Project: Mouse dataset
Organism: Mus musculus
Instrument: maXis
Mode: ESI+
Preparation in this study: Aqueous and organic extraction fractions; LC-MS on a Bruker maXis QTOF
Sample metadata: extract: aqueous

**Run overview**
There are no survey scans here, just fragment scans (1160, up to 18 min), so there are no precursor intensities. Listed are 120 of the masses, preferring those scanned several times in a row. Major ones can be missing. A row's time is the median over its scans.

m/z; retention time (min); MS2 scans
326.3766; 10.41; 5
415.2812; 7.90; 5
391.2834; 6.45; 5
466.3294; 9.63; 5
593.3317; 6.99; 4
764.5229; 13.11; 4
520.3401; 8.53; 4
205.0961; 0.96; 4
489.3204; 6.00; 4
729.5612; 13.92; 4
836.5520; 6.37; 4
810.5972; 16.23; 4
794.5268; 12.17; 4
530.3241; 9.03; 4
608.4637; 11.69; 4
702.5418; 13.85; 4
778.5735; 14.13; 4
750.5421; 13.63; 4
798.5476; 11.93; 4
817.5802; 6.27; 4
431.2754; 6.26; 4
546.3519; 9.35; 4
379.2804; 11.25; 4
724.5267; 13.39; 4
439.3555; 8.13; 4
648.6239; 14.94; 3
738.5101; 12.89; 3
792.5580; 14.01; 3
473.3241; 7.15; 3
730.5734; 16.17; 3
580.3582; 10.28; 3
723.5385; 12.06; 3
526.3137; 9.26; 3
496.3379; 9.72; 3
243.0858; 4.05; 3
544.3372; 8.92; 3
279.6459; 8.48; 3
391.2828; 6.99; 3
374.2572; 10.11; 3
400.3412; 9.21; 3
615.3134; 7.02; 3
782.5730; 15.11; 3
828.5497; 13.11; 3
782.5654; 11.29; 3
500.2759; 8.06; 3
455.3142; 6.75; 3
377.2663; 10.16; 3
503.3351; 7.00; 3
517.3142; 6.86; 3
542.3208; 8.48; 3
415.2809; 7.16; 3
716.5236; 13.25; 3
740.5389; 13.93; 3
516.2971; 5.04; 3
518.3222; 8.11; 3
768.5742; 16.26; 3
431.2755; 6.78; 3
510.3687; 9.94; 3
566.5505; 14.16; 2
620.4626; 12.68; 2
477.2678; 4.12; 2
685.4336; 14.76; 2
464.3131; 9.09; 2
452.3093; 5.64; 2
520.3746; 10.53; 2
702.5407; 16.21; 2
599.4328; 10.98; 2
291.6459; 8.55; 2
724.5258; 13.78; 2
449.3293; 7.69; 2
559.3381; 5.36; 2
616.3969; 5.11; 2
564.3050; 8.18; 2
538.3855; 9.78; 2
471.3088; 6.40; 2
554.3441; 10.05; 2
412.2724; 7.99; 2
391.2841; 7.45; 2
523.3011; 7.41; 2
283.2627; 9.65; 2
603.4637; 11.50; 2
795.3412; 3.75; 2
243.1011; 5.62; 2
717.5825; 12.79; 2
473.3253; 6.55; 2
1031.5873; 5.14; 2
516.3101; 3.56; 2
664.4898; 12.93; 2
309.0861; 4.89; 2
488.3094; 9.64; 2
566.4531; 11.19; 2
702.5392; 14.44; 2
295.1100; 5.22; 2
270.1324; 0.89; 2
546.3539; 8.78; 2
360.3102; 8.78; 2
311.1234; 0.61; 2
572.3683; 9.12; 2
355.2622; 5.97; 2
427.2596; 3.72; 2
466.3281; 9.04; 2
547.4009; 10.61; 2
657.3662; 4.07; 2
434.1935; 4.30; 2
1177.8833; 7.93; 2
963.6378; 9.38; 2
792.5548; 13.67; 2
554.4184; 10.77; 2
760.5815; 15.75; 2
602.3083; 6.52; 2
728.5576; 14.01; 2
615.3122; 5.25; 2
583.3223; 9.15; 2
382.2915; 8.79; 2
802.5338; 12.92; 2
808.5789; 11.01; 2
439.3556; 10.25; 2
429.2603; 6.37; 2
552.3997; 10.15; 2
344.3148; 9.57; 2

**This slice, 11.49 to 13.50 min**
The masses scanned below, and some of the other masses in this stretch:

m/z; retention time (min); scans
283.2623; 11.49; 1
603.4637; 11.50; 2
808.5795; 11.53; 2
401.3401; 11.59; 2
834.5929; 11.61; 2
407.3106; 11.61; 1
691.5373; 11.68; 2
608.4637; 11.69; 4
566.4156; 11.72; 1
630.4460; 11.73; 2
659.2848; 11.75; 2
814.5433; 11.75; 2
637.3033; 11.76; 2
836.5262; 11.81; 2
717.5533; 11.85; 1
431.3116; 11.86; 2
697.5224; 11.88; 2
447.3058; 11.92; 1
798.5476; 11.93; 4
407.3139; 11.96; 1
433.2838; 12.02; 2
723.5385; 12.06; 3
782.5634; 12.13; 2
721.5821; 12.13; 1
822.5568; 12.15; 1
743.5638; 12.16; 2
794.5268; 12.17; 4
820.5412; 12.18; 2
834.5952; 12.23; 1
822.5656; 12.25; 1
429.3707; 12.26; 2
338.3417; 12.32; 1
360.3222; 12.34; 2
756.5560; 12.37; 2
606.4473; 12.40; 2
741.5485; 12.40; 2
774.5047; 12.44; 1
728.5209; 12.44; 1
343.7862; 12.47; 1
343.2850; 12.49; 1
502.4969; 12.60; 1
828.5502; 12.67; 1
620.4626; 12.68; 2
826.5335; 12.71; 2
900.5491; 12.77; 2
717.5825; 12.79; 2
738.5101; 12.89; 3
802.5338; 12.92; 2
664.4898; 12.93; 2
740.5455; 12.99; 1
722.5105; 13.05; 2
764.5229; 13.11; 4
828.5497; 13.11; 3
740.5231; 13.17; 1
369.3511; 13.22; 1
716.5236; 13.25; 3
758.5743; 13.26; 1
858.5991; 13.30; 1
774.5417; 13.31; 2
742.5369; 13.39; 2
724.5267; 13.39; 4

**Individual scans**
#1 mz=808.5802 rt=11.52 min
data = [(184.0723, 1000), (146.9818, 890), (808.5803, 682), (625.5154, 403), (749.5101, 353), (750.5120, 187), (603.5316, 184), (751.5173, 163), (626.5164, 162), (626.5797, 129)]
Best ion formula, uncertain: C44H84NNaO8P+. This scan alone may not settle the call. Confidence 0.75.
Peaks: 808.5803 = precursor | 750.5120 = C41H76NaO8P+• | 749.5101 = C41H75NaO8P+ (loss of C3H9N) | 146.9818 = C2H5NaO4P+

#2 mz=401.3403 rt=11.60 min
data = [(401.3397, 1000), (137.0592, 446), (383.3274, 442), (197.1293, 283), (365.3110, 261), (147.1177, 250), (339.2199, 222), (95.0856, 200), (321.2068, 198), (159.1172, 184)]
Ion formula C27H45O2+; adduct and structure open.

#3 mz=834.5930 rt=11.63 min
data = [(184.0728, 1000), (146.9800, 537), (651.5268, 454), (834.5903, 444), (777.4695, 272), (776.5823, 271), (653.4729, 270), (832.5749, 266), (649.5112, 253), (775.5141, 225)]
A weak lead: PC 40:6, C48H84NO8P, [M+H]+. This scan alone may not settle the call. Confidence 0.58.
Peaks: 834.5903 = precursor | 649.5112 = C36H74O7P+ (loss of C12H11NO)

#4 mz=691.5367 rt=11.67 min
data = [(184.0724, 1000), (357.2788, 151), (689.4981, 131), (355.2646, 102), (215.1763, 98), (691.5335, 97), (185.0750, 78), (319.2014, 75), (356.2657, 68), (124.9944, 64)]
Probably SM 32:1;O3, C37H75N2O7P, as [M+H]+. Confidence 0.76.
Peaks: 691.5335 = precursor | 357.2788 = C24H37O2+ | 355.2646 = C24H35O2+

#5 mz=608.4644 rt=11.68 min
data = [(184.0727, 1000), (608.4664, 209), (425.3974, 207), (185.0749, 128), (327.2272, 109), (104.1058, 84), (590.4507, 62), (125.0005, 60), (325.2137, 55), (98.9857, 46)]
Level 3: LPC 24:0 | C32H66NO7P | [M+H]+.
Peaks: 608.4664 = precursor | 590.4507 = C32H65NO6P+ (loss of H2O) | 425.3974 = C27H53O3+ (loss of C5H14NO4P) | 327.2272 = C15H36O5P+ | 125.0005 = C2H6O4P+ | 104.1058 = C5H14NO+

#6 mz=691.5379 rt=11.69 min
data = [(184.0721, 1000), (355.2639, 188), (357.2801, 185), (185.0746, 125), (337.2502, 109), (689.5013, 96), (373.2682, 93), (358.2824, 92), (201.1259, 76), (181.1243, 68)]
A weak lead: SM 32:1;O3, C37H75N2O7P, [M+H]+. Confidence 0.59.
Peaks: 357.2801 = C24H37O2+ | 355.2639 = C24H35O2+ | 201.1259 = C14H17O+

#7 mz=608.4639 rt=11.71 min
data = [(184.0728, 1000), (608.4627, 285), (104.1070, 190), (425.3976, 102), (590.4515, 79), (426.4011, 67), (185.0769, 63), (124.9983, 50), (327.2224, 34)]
[M+H]+ of LPC 24:0, C32H66NO7P (rule-based lipid annotation). The spectrum gives chain length, not branching or attachment site.
Peaks: 608.4627 = precursor | 590.4515 = C32H65NO6P+ (loss of H2O) | 425.3976 = C27H53O3+ (loss of C5H14NO4P) | 104.1070 = C5H14NO+

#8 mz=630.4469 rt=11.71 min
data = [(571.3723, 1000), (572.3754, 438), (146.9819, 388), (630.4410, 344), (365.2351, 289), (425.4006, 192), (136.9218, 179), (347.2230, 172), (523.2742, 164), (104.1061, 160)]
Comes out with scan 5, and the two masses fit one molecule, C32H66NO7P, as [M+H]+ there and [M+Na]+ here. The ion is then C32H66NNaO7P+.
Peaks: 630.4410 = precursor | 571.3723 = C29H57NaO7P+ (loss of C3H9N) | 146.9819 = C2H5NaO4P+ | 104.1061 = C5H14NO+

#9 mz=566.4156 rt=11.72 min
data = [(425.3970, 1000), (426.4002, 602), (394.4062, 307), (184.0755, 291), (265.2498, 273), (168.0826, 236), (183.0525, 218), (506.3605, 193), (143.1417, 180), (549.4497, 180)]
Best ion formula, uncertain: C29H61NO7P+.

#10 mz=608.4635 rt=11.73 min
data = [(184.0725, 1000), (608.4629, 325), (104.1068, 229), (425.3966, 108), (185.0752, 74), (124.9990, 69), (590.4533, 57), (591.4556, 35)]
Lipid: LPC 24:0 (C32H66NO7P, [M+H]+). The spectrum gives chain length, not branching or attachment site.
Peaks: 608.4629 = precursor | 590.4533 = C32H65NO6P+ (loss of H2O) | 425.3966 = C27H53O3+ (loss of C5H14NO4P) | 124.9990 = C2H6O4P+ | 104.1068 = C5H14NO+

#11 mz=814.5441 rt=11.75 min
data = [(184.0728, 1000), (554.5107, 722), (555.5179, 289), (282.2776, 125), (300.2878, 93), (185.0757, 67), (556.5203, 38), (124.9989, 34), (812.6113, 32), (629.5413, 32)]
A weak lead: PI-Cer 34:0;O4, C40H80NO13P, [M+H]+. Confidence 0.64.
Peaks: 554.5107 = C34H68NO4+ | 300.2878 = C18H38NO2+ | 282.2776 = C18H36NO+

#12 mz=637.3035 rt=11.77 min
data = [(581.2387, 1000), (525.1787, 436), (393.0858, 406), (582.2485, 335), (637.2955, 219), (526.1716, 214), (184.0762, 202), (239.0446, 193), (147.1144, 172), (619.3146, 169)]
Best ion formula, uncertain: C23H46N6NaO13+. This scan alone may not settle the call. Confidence 0.74.
Candidates for C23H46N6O13 [M+Na]+, with the chance of each: Neomycin, NCC1OC(OC2C(CO)OC(OC3C(O)C(N)CC(N)C3OC3OC(CN)C(O)C(O)C3N)C2O)C(N)C(O)C1O (17%) | other (83%)
Peaks: 637.2955 = precursor | 581.2387 = C19H38N6NaO13+ (loss of C4H8)

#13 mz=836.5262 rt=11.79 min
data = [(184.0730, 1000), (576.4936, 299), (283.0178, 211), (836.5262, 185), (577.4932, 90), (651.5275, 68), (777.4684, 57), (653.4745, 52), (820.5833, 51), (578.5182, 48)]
Appears at about the same time as scan 11, and together they fit one molecule, C40H80NO13P, as [M+H]+ there and [M+Na]+ here. That would make the ion C40H80NNaO13P+.
Peaks: 836.5262 = precursor | 651.5275 = C36H76O7P+ (loss of C4H4NNaO6) | 283.0178 = C6H13NaO9P+

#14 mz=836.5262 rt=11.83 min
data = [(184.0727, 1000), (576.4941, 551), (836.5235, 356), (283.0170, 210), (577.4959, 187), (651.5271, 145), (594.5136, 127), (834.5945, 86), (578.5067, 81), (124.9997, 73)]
Comes out with scan 11, and the two masses fit one molecule, C40H80NO13P, as [M+H]+ there and [M+Na]+ here. So this ion is probably C40H80NNaO13P+.
Peaks: 836.5235 = precursor | 283.0170 = C6H13NaO9P+

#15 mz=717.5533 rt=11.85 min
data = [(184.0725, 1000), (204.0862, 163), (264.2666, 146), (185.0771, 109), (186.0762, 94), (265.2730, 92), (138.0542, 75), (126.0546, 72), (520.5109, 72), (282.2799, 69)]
Best ion formula, uncertain: C39H78N2O7P+. Confidence 0.66.
Peaks: 282.2799 = C18H36NO+ | 264.2666 = C18H34N+ | 138.0542 = C7H8NO2+ | 126.0546 = C6H8NO2+

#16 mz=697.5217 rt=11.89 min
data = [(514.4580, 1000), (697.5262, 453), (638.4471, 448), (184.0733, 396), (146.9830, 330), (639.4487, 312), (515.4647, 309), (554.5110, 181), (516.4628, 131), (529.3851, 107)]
Likely formula C37H75N2O6P ([M+Na]+, ion C37H75N2NaO6P+). Confidence 0.91.
Peaks: 697.5262 = precursor | 639.4487 = C33H65N2NaO6P+ (loss of C4H10) | 638.4471 = C34H66NNaO6P+ (loss of C3H9N) | 146.9830 = C4H4O4P+

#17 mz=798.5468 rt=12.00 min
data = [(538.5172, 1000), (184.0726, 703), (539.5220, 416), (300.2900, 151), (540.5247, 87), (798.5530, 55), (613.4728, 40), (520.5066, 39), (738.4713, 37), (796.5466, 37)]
Likely formula C40H80NO12P ([M+H]+, ion C40H81NO12P+). Confidence 0.92.
Peaks: 538.5172 = C34H68NO3+ | 300.2900 = C18H38NO2+

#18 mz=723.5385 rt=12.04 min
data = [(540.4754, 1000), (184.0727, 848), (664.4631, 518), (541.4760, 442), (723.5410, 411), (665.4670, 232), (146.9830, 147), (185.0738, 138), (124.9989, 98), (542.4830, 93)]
Likely formula C39H77N2O6P ([M+Na]+, ion C39H77N2NaO6P+). Confidence 0.94.
Peaks: 723.5410 = precursor | 664.4631 = C36H68NNaO6P+ (loss of C3H9N) | 146.9830 = C4H4O4P+

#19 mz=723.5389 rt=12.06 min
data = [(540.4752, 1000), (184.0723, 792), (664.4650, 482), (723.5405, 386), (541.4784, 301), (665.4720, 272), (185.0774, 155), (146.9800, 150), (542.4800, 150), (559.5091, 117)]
Likely formula C39H77N2O6P ([M+Na]+, ion C39H77N2NaO6P+). Confidence 0.94.
Peaks: 723.5405 = precursor | 664.4650 = C36H68NNaO6P+ (loss of C3H9N)

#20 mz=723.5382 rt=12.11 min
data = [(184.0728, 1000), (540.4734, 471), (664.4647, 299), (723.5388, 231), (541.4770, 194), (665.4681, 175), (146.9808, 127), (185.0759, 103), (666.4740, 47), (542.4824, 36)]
Ion formula C39H77N2NaO6P+; adduct and structure open. Confidence 0.99.
Peaks: 723.5388 = precursor | 664.4647 = C36H68NNaO6P+ (loss of C3H9N) | 146.9808 = C2H5NaO4P+

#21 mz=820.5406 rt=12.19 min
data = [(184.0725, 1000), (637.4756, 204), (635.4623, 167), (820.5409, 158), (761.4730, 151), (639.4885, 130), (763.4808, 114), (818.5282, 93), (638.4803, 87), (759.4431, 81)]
Best ion formula, uncertain: C44H80NNaO9P+. Confidence 0.81.
Peaks: 820.5409 = precursor | 761.4730 = C41H71NaO9P+ (loss of C3H9N)

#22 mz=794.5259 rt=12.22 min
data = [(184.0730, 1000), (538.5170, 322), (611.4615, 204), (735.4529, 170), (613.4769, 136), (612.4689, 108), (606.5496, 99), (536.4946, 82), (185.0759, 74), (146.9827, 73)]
Best ion formula, uncertain: C42H78NNaO9P+. This scan alone may not settle the call. Confidence 0.58.
Peaks: 735.4529 = C39H69NaO9P+ (loss of C3H9N) | 538.5170 = C34H68NO3+

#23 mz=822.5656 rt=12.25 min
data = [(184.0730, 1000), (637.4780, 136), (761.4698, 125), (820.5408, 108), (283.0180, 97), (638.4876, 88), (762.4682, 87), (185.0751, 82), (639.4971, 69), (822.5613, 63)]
Best ion formula, uncertain: C46H81NO9P+. Confidence 0.56.

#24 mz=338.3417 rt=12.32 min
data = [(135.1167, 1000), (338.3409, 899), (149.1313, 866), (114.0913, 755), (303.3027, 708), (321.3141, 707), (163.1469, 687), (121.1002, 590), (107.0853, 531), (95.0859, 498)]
[M+H]+ of FA 22:1 amide, C22H43NO. Confidence 0.97.
Peaks: 338.3409 = precursor | 321.3141 = C22H41O+ (loss of NH3) | 303.3027 = C22H39+ (loss of H2O + NH3) | 163.1469 = C12H19+ | 149.1313 = C11H17+ | 135.1167 = C10H15+ | 121.1002 = C9H13+ | 114.0913 = C6H12NO+ | 107.0853 = C8H11+ | 95.0859 = C7H11+

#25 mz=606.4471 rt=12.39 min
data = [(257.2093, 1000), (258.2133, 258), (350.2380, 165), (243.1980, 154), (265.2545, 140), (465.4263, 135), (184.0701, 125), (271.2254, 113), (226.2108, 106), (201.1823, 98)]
Ion formula C32H65NO7P+; adduct and structure open. Confidence 0.98.
Peaks: 465.4263 = C30H57O3+ (loss of C2H8NO4P) | 271.2254 = C16H31O3+ | 257.2093 = C15H29O3+ | 243.1980 = C17H25N+•

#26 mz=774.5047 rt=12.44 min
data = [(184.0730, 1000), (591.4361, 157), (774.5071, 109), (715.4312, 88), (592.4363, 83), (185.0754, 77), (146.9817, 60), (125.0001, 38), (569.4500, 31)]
Ion formula C42H74NNaO8P+; adduct and structure open. Confidence 0.98.
Peaks: 774.5071 = precursor | 715.4312 = C39H65NaO8P+ (loss of C3H9N) | 146.9817 = C2H5NaO4P+

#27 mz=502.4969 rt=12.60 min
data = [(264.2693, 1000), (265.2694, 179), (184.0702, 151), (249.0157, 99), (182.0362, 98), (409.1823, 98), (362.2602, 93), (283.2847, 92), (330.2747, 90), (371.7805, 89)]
Best ion formula, uncertain: C34H64NO+. Confidence 0.64.
Peaks: 264.2693 = C18H34N+

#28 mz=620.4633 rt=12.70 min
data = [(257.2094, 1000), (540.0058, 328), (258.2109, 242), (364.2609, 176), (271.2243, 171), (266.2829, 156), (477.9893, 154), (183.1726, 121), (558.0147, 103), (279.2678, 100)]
Likely formula C33H66NO7P ([M+H]+, ion C33H67NO7P+). Confidence 0.96.
Peaks: 364.2609 = C18H39NO4P+ | 279.2678 = C19H35O+ | 271.2243 = C16H31O3+ | 266.2829 = C18H36N+ | 257.2094 = C15H29O3+

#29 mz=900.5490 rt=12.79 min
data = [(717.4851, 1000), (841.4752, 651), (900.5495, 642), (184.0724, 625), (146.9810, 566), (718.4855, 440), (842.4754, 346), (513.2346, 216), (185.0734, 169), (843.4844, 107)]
Probably PC 44:12, C52H80NO8P, as [M+Na]+. Confidence 0.81.
Peaks: 900.5495 = precursor | 843.4844 = C48H71NNaO8P+• | 842.4754 = C48H70NNaO8P+ (loss of C4H10) | 841.4752 = C49H71NaO8P+ (loss of C3H9N) | 513.2346 = C27H39NaO6P+ | 146.9810 = C2H5NaO4P+

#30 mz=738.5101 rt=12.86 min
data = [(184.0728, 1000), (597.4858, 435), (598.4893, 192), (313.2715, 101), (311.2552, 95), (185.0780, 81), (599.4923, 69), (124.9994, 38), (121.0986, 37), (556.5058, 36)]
Ion formula C41H73NO8P+; adduct and structure open. Confidence 0.99.
Peaks: 597.4858 = C39H65O4+ (loss of C2H8NO4P) | 313.2715 = C19H37O3+ | 311.2552 = C19H35O3+

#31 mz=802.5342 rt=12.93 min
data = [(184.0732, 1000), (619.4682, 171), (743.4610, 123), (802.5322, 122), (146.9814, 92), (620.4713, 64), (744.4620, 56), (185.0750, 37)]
Ion formula C44H78NNaO8P+; adduct and structure open. Confidence 0.94.
Peaks: 802.5322 = precursor | 743.4610 = C41H69NaO8P+ (loss of C3H9N) | 146.9814 = C2H5NaO4P+

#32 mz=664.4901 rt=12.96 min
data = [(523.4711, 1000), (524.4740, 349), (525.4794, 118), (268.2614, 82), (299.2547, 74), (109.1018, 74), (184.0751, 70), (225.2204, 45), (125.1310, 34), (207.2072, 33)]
Ion formula C35H71NO8P+; adduct and structure open. Confidence 1.00.
Peaks: 523.4711 = C33H63O4+ (loss of C2H8NO4P) | 268.2614 = C17H34NO+ | 225.2204 = C15H29O+ | 109.1018 = C8H13+

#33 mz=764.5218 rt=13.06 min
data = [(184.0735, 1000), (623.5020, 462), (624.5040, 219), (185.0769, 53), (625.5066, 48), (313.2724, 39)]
Ion formula C43H75NO8P+; adduct and structure open. Confidence 0.99.
Peaks: 623.5020 = C41H67O4+ (loss of C2H8NO4P)

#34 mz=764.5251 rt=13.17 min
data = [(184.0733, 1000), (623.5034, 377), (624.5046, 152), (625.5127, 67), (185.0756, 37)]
Ion formula C43H75NO8P+; adduct and structure open. Confidence 0.99.
Peaks: 623.5034 = C41H67O4+ (loss of C2H8NO4P)

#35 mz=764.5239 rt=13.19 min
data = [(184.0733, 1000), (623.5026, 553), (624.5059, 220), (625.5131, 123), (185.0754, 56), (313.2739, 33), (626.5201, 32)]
Ion formula C43H75NO8P+; adduct and structure open. Confidence 0.99.
Peaks: 623.5026 = C41H67O4+ (loss of C2H8NO4P)

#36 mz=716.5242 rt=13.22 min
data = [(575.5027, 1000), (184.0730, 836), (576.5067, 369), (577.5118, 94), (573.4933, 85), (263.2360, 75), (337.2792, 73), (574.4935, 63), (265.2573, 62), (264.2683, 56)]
Ion formula C39H75NO8P+; adduct and structure open. Confidence 1.00. Likely class: Glycerophospholipids.
Peaks: 575.5027 = C37H67O4+ (loss of C2H8NO4P) | 574.4935 = C33H69NO4P+ (loss of C6H6O4) | 264.2683 = C18H34N+ | 263.2360 = C18H31O+

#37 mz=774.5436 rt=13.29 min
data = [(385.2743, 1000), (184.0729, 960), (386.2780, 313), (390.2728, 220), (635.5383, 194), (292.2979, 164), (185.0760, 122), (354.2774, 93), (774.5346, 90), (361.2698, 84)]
Ion formula C45H77NO7P+; adduct and structure open. Confidence 0.99. Likely class: Glycerophospholipids.
Peaks: 774.5346 = precursor | 635.5383 = C43H71O3+ (loss of C2H6NO4P) | 385.2743 = C25H37O3+ | 292.2979 = C20H38N+

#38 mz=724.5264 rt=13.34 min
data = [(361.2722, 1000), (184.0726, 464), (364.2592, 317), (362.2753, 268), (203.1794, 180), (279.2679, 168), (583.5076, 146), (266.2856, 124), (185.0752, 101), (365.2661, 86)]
Ion formula C41H75NO7P+; adduct and structure open. Confidence 1.00. Likely class: Glycerophospholipids.
Peaks: 583.5076 = C39H67O3+ (loss of C2H8NO4P) | 365.2661 = C22H37O4+ | 364.2592 = C18H39NO4P+ | 361.2722 = C23H37O3+ | 279.2679 = C19H35O+ | 203.1794 = C15H23+

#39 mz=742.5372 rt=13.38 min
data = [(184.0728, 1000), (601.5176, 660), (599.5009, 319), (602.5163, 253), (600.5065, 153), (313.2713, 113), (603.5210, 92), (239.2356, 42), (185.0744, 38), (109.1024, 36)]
Ion formula C41H77NO8P+; adduct and structure open. Confidence 0.99.
Peaks: 601.5176 = C39H69O4+ (loss of C2H8NO4P) | 599.5009 = C39H67O4+ | 313.2713 = C19H37O3+ | 239.2356 = C16H31O+

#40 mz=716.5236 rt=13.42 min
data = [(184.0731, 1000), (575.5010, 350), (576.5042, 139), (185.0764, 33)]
Ion formula C39H75NO8P+; adduct and structure open. Confidence 1.00. Likely class: Glycerophospholipids.
Peaks: 575.5010 = C37H67O4+ (loss of C2H8NO4P)

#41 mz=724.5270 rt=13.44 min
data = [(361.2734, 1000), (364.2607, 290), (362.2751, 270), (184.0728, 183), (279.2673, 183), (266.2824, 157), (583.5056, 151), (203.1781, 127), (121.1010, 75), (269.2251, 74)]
Ion formula C41H75NO7P+; adduct and structure open. Confidence 1.00. Likely class: Glycerophospholipids.
Peaks: 583.5056 = C39H67O3+ (loss of C2H8NO4P) | 361.2734 = C23H37O3+ | 279.2673 = C19H35O+ | 269.2251 = C20H29+ | 266.2824 = C18H36N+ | 203.1781 = C15H23+ | 121.1010 = C9H13+

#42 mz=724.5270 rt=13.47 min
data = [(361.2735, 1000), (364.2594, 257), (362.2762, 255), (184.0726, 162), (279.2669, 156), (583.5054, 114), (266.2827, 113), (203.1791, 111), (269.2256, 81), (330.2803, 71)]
Ion formula C41H75NO7P+; adduct and structure open. Confidence 1.00. Likely class: Glycerophospholipids.
Peaks: 583.5054 = C39H67O3+ (loss of C2H8NO4P) | 364.2594 = C18H39NO4P+ | 361.2735 = C23H37O3+ | 330.2803 = C22H36NO+ | 279.2669 = C19H35O+ | 269.2256 = C20H29+ | 266.2827 = C18H36N+ | 203.1791 = C15H23+

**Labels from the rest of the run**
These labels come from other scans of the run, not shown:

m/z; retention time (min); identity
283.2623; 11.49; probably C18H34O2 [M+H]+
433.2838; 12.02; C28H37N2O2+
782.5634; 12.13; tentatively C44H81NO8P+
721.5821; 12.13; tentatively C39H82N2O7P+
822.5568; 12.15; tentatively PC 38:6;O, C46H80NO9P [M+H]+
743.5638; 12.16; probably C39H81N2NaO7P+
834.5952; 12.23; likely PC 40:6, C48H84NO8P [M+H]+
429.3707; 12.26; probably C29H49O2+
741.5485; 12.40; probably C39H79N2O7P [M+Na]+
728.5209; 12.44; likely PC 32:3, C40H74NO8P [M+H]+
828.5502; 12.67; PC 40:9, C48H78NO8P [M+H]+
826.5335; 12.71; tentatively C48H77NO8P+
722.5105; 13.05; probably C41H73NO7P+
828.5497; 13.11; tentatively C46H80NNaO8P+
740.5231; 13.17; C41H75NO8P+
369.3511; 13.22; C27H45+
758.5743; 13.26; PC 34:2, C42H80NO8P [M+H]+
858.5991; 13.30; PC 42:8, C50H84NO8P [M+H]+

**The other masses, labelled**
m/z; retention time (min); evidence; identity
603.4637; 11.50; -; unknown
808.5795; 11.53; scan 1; tentatively C44H84NNaO8P+
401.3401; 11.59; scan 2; probably C27H45O2+
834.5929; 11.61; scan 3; tentatively PC 40:6, C48H84NO8P [M+H]+
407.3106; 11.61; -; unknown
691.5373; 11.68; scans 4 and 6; likely SM 32:1;O3, C37H75N2O7P [M+H]+
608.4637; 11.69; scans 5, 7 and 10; LPC 24:0, C32H66NO7P [M+H]+
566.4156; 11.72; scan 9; tentatively C29H61NO7P+
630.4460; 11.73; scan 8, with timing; probably [M+Na]+ of the molecule that gives 608.4637 (LPC 24:0)
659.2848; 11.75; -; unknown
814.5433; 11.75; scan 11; tentatively PI-Cer 34:0;O4, C40H80NO13P [M+H]+
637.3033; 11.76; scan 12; tentatively C23H46N6NaO13+
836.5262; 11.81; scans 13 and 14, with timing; probably [M+Na]+ of the molecule that gives 814.5433 (tentatively PI-Cer 34:0;O4)
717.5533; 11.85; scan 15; tentatively C39H78N2O7P+
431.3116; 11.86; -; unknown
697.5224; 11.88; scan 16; probably C37H75N2O6P [M+Na]+
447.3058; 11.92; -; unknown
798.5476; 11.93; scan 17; probably C40H80NO12P [M+H]+
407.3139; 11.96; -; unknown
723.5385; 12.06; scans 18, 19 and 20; probably C39H77N2O6P [M+Na]+
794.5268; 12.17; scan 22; tentatively C42H78NNaO9P+
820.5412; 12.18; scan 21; tentatively C44H80NNaO9P+
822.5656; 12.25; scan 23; tentatively C46H81NO9P+
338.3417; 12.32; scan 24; FA 22:1 amide, C22H43NO [M+H]+, usually a lab contaminant
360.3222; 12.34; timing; probably [M+Na]+ of the molecule that gives 338.3417 (FA 22:1 amide), usually a lab contaminant
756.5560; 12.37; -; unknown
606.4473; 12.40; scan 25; C32H65NO7P+
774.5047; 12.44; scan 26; C42H74NNaO8P+
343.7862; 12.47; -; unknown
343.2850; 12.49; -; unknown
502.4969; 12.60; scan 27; tentatively C34H64NO+
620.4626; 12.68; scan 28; probably C33H66NO7P [M+H]+
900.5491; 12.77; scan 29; likely PC 44:12, C52H80NO8P [M+Na]+
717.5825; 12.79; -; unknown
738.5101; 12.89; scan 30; C41H73NO8P+
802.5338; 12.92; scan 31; C44H78NNaO8P+
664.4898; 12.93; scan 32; C35H71NO8P+
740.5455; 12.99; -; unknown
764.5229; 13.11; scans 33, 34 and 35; C43H75NO8P+
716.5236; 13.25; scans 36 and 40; C39H75NO8P+
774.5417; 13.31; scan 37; C45H77NO7P+
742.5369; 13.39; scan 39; C41H77NO8P+
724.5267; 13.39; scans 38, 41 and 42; C41H75NO7P+

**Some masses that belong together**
- At 11.69 min, 2 masses probably come from one molecule, LPC 24:0 (C32H66NO7P): 608.4637 [M+H]+ and 630.4460 [M+Na]+.
- At 11.75 min, 2 masses probably come from one molecule, tentatively PI-Cer 34:0;O4 (C40H80NO13P): 814.5433 [M+H]+ and 836.5262 [M+Na]+.
- At 12.32 min, 2 masses probably come from one molecule, FA 22:1 amide (C22H43NO), usually a lab contaminant: 338.3417 [M+H]+ and 360.3222 [M+Na]+.